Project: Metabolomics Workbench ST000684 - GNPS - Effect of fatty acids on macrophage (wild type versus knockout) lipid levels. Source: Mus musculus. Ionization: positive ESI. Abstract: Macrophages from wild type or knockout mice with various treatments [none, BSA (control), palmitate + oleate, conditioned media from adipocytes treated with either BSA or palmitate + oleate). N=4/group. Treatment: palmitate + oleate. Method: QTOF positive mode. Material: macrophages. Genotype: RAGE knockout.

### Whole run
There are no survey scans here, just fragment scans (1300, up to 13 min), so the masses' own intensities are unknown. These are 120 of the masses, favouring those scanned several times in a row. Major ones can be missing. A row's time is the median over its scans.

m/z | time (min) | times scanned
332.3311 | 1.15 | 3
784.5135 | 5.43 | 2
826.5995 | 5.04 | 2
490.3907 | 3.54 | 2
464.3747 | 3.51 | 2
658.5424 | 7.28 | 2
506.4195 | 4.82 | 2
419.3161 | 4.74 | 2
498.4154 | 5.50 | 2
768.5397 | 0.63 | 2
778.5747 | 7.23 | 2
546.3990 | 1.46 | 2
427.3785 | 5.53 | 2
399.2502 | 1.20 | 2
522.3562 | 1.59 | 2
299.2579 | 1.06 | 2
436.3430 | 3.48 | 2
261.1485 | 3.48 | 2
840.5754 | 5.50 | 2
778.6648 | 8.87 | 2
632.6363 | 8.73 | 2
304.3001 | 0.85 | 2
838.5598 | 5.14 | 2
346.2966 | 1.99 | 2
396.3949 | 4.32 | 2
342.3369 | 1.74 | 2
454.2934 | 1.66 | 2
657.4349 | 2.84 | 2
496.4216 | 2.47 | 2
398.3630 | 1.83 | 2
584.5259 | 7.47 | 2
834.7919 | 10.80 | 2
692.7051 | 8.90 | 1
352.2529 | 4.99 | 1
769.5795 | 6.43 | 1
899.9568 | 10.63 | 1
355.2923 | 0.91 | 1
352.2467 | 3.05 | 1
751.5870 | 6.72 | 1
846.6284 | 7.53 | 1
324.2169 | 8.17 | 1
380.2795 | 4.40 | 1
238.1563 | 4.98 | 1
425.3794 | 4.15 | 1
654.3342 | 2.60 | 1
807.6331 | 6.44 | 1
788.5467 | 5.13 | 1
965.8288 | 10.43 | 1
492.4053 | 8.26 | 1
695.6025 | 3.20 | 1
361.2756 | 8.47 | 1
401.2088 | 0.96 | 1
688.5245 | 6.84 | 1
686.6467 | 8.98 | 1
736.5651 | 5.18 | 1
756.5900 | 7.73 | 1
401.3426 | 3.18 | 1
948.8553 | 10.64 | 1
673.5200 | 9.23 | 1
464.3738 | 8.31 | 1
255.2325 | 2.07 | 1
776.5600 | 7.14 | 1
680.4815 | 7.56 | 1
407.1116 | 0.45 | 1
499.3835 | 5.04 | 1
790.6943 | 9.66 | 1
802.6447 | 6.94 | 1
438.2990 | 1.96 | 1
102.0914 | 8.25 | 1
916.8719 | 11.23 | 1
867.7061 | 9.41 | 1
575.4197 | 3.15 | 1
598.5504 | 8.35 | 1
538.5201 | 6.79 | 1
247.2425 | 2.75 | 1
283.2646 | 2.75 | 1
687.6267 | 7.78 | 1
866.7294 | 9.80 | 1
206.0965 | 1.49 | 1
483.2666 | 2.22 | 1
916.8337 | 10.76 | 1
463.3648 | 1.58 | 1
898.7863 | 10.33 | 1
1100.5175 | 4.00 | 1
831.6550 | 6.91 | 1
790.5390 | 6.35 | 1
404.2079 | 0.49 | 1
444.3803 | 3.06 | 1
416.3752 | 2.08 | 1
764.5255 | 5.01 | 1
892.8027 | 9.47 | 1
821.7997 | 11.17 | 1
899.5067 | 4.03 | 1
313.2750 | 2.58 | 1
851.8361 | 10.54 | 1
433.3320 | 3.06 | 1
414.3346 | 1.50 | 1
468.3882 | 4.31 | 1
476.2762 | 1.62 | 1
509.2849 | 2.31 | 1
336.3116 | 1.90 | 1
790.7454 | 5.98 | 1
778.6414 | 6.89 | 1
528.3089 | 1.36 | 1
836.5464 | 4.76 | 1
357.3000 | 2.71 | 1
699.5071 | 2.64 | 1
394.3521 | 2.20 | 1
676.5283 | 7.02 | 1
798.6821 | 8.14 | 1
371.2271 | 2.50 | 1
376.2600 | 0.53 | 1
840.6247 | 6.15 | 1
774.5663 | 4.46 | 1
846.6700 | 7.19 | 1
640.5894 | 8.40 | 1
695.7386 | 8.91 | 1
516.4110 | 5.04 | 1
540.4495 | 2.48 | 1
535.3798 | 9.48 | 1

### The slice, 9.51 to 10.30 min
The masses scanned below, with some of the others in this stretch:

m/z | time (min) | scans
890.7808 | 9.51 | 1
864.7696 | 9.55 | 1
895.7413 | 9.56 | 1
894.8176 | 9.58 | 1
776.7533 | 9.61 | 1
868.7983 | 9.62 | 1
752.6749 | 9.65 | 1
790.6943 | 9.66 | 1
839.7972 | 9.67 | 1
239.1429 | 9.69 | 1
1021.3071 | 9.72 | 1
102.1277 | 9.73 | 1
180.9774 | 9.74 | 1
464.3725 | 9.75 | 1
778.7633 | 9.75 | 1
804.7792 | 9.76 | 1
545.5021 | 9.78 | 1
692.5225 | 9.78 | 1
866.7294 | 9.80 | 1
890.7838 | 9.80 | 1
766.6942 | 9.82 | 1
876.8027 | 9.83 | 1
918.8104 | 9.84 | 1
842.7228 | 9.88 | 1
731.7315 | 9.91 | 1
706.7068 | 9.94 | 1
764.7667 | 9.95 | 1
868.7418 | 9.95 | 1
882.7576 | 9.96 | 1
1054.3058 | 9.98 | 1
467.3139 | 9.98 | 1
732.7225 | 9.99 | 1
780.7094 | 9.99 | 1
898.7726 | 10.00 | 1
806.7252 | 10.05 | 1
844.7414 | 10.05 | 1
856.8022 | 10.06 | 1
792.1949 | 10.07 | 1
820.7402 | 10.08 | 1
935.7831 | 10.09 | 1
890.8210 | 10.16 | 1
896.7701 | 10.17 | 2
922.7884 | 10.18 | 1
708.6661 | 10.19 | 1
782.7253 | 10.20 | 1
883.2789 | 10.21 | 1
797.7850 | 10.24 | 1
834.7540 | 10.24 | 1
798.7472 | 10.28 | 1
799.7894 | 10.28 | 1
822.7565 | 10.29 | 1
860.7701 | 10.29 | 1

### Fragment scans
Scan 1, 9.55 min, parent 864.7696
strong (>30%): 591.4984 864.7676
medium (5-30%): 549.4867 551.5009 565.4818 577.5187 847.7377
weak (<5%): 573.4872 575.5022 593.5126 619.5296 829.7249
Ion formula probably C53H102NO7+.
Fragment ions:
- 864.7676 precursor
- 847.7377 C53H99O7+
- 829.7249 C53H97O6+
- 593.5126 C37H69O5+
- 591.4984 C37H67O5+
- 577.5187 C37H69O4+
- 565.4818 C35H65O5+
- 551.5009 C35H67O4+
- 549.4867 C35H65O4+

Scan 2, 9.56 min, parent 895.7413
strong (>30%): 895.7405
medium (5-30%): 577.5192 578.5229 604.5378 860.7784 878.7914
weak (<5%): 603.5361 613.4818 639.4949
Ion formula probably C55H100NaO7+.
Fragment ions:
- 895.7405 precursor
- 603.5361 C39H71O4+

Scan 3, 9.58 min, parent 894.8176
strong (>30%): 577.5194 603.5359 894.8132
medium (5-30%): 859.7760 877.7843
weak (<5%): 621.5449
Ion formula probably C55H108NO7+.
Fragment ions:
- 894.8132 precursor
- 877.7843 C55H105O7+
- 859.7760 C55H103O6+
- 577.5194 C37H69O4+

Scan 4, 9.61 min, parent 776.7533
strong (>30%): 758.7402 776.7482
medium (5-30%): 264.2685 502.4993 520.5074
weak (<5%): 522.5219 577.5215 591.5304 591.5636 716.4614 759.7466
Tentatively CCCCCCCCCCCCCC=CC(O)C(COC(=O)CCCCCCCCCCCCCCC)NC(=O)CCCCCCCCCCCCCCC or a related isomer (C50H97NO4, [M+H]+). Class: Fatty Acyls.
Fragment ions:
- 776.7482 precursor
- 758.7402 C50H96NO3+
- 520.5074 C34H66NO2+
- 502.4993 C34H64NO+
- 264.2685 C18H34N+

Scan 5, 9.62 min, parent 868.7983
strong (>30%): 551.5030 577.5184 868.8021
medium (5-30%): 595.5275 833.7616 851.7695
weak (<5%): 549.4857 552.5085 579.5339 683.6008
Precursor loses NH3 to 851.7695, H2O + NH3 to 833.7616. Formula: undetermined. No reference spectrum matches.

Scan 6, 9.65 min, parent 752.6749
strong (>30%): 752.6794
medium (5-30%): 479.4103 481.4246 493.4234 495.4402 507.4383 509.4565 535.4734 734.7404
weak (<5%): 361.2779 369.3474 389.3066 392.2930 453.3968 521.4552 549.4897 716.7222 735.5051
Ion formula C46H90NO6+; adduct and structure open. Class: Glycerolipids.
Fragment ions:
- 752.6794 precursor
- 549.4897 C35H65O4+
- 535.4734 C34H63O4+
- 521.4552 C33H61O4+
- 509.4565 C32H61O4+
- 507.4383 C32H59O4+
- 495.4402 C31H59O4+
- 493.4234 C31H57O4+
- 481.4246 C30H57O4+
- 479.4103 C30H55O4+
- 389.3066 C25H41O3+

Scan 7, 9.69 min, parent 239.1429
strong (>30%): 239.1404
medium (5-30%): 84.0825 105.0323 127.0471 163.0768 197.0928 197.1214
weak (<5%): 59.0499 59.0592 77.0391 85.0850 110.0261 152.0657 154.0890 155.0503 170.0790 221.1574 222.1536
Small ions: 77.0391 C6H5+, 59.0499 C3H7O+. Formula: undetermined. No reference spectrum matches.

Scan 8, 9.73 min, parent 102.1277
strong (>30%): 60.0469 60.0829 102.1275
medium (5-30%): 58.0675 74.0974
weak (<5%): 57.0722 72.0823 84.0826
Ion formula probably C6H16N+. Some main peaks are unassigned, so the spectrum may be mixed.

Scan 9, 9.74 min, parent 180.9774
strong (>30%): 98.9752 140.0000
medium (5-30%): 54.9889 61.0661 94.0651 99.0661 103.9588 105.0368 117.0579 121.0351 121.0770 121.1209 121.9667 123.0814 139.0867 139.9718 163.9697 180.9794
Reads as inorganic or metal-containing ion.

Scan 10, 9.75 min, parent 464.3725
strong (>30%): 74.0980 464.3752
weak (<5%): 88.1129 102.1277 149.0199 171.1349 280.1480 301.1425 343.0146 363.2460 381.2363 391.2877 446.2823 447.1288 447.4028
Ion formula probably C28H50NO4+. This scan alone may not settle the call.

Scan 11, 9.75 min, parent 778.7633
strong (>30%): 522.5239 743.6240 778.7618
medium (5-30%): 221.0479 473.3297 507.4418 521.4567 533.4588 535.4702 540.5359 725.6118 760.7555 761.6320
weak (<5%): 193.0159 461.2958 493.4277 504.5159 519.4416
Ion formula probably C50H100NO4+.

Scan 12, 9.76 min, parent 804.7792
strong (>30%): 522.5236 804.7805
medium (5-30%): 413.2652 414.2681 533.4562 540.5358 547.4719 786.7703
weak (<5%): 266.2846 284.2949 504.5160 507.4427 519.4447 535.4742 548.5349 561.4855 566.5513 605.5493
Ion formula probably C52H102NO4+.
Chance of each structure for C52H101NO4 [M+H]+:
- CCCCCCCCC=CCCCCCCCC(=O)OCC(NC(=O)CCCCCCCCCCCCCCC)C(O)CCCCCCCCCCCCCCC (in silico) (14%)
- something else (86%)
Fragment ions:
- 804.7805 precursor
- 786.7703 C52H100NO3+
- 566.5513 C36H72NO3+
- 540.5358 C34H70NO3+
- 535.4742 C34H63O4+
- 522.5236 C34H68NO2+
- 504.5160 C34H66NO+
- 284.2949 C18H38NO+

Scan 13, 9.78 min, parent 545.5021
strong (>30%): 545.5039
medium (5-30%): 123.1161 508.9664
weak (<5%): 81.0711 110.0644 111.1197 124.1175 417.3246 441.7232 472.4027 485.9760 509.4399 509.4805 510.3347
Precursor loses 2 H2O to 509.4805. Small ions: 123.1161 C9H15+. Formula: undetermined. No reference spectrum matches.

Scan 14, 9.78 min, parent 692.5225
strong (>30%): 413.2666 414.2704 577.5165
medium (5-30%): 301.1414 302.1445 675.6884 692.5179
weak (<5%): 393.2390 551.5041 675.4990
Ion formula probably C37H75NO8P+. Class: Glycerophospholipids.
Fragment ions:
- 692.5179 precursor
- 675.4990 C37H72O8P+
- 413.2666 C19H42O7P+
- 301.1414 C11H26O7P+

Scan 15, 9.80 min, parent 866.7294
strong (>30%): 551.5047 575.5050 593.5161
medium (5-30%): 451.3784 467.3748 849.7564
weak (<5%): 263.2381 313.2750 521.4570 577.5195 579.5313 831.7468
Ion formula C55H96NO6+; adduct and structure open. Class: Glycerolipids.
Fragment ions:
- 575.5050 C37H67O4+
- 551.5047 C35H67O4+
- 521.4570 C33H61O4+
- 467.3748 C28H51O5+
- 451.3784 C28H51O4+
- 313.2750 C19H37O3+

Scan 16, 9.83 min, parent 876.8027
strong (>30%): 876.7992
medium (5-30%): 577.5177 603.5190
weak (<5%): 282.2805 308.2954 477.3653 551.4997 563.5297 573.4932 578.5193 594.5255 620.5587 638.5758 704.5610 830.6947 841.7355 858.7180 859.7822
Ion formula C55H106NO6+; adduct and structure open. Class: Glycerolipids.
Fragment ions:
- 876.7992 precursor
- 620.5587 C39H74NO4+
- 603.5190 C38H69NO4+•
- 577.5177 C37H69O4+
- 308.2954 C20H38NO+
- 282.2805 C18H36NO+

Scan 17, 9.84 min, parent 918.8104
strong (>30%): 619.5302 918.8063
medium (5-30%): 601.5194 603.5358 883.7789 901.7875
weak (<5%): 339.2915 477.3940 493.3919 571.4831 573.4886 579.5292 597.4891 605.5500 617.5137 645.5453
Ion formula probably C57H108NO7+.
Fragment ions:
- 918.8063 precursor
- 901.7875 C57H105O7+
- 883.7789 C57H103O6+
- 645.5453 C41H73O5+
- 619.5302 C39H71O5+
- 617.5137 C39H69O5+
- 603.5358 C39H71O4+
- 601.5194 C39H69O4+
- 573.4886 C37H65O4+
- 477.3940 C30H53O4+

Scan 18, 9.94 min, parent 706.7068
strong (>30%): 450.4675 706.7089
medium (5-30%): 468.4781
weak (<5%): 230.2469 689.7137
Ion formula C46H92NO3+; adduct and structure open. Class: Fatty Acyls.
Fragment ions:
- 706.7089 precursor
- 468.4781 C30H62NO2+
- 450.4675 C30H60NO+

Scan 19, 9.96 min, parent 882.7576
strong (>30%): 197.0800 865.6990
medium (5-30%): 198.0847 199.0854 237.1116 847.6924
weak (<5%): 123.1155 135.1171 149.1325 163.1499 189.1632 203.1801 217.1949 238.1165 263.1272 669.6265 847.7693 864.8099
Ion formula probably C56H100NO6+. This scan alone may not settle the call.

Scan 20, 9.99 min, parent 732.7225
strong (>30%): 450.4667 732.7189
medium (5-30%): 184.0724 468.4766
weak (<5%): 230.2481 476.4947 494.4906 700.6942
Ranked ion formulas (unconfirmed): C48H94NO3+ 0.79. Assuming C48H94NO3+: assigned ions: 468.4766 C30H62NO2+, 450.4667 C30H60NO+. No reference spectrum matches.

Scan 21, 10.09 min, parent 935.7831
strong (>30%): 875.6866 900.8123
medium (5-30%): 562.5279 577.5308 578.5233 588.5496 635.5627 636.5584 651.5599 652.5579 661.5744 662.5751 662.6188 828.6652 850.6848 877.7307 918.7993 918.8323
Ion formula probably C59H103N2O6+. This ion alone may not settle the call.

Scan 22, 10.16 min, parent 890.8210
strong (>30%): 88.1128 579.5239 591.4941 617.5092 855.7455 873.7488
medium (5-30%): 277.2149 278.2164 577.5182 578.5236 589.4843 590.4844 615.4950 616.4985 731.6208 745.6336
Ion formula probably C56H108NO6+.

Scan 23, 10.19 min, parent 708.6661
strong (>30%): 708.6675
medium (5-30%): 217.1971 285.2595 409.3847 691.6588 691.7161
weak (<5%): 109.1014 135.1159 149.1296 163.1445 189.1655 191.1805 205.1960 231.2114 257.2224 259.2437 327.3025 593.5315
Ion formula C48H86NO2+; adduct and structure open.
Fragment ions:
- 708.6675 precursor
- 691.6588 C48H85NO+•
- 593.5315 C41H69O2+
- 409.3847 C30H49+
- 327.3025 C24H39+
- 231.2114 C17H27+
- 205.1960 C15H25+
- 135.1159 C10H15+
- 109.1014 C8H13+

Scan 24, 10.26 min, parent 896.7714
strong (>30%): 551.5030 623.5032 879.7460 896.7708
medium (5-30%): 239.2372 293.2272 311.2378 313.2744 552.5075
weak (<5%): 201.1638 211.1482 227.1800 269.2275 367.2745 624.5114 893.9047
Level 3: TG 54:6 | C57H98O6 | [M+NH4]+.
Fragment ions:
- 896.7708 precursor
- 879.7460 C57H99O6+
- 623.5032 C41H67O4+
- 551.5030 C35H67O4+
- 313.2744 C19H37O3+
- 311.2378 C22H31O+
- 293.2272 C22H29+
- 239.2372 C16H31O+
- 227.1800 C17H23+

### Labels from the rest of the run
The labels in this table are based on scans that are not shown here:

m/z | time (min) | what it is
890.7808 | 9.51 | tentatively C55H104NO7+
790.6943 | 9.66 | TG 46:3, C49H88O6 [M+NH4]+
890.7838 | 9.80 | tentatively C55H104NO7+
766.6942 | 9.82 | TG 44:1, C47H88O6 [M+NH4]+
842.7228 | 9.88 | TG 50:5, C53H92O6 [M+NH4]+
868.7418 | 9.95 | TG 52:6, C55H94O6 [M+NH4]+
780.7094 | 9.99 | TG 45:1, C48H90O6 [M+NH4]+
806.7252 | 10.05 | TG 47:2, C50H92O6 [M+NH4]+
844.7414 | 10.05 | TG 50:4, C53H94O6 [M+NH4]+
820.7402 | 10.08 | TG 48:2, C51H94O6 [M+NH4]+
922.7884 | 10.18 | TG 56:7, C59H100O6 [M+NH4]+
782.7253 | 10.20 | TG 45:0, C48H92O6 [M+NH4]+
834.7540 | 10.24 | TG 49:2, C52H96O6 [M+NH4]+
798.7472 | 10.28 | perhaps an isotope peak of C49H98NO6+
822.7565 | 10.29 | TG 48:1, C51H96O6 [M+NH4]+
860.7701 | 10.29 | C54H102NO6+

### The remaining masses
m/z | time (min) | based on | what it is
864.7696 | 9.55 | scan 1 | tentatively C53H102NO7+
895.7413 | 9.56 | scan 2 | tentatively C55H100NaO7+
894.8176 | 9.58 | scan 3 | tentatively C55H108NO7+
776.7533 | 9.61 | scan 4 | tentatively CCCCCCCCCCCCCC=CC(O)C(COC(=O)CCCCCCCCCCCCCCC)NC(=O)CCCCCCCCCCCCCCC or an isomer, C50H97NO4 [M+H]+
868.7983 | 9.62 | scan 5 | unlabelled
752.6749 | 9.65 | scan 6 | C46H90NO6+
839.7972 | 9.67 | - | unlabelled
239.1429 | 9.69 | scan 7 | unlabelled
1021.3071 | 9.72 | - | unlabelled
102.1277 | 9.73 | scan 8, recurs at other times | tentatively C6H16N+ (the spectrum may be mixed) (perhaps background, or a peak's tail)
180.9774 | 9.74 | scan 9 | probably an inorganic or metal-containing ion
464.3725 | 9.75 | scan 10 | tentatively C28H50NO4+
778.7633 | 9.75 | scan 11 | tentatively C50H100NO4+
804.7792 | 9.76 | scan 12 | tentatively C52H102NO4+
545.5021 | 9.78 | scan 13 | unlabelled
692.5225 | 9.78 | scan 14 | tentatively C37H75NO8P+
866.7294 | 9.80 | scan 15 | C55H96NO6+
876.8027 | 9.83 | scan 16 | C55H106NO6+
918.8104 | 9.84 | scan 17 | tentatively C57H108NO7+
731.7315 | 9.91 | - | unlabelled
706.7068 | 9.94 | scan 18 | C46H92NO3+
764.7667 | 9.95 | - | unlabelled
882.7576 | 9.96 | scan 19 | tentatively C56H100NO6+
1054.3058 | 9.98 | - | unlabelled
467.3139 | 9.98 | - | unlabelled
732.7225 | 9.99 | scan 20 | unlabelled
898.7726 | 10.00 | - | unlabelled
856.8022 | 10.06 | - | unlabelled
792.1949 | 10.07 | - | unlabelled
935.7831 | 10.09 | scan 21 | tentatively C59H103N2O6+
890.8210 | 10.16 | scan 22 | tentatively C56H108NO6+
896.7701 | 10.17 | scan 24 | TG 54:6, C57H98O6 [M+NH4]+
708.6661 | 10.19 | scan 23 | C48H86NO2+
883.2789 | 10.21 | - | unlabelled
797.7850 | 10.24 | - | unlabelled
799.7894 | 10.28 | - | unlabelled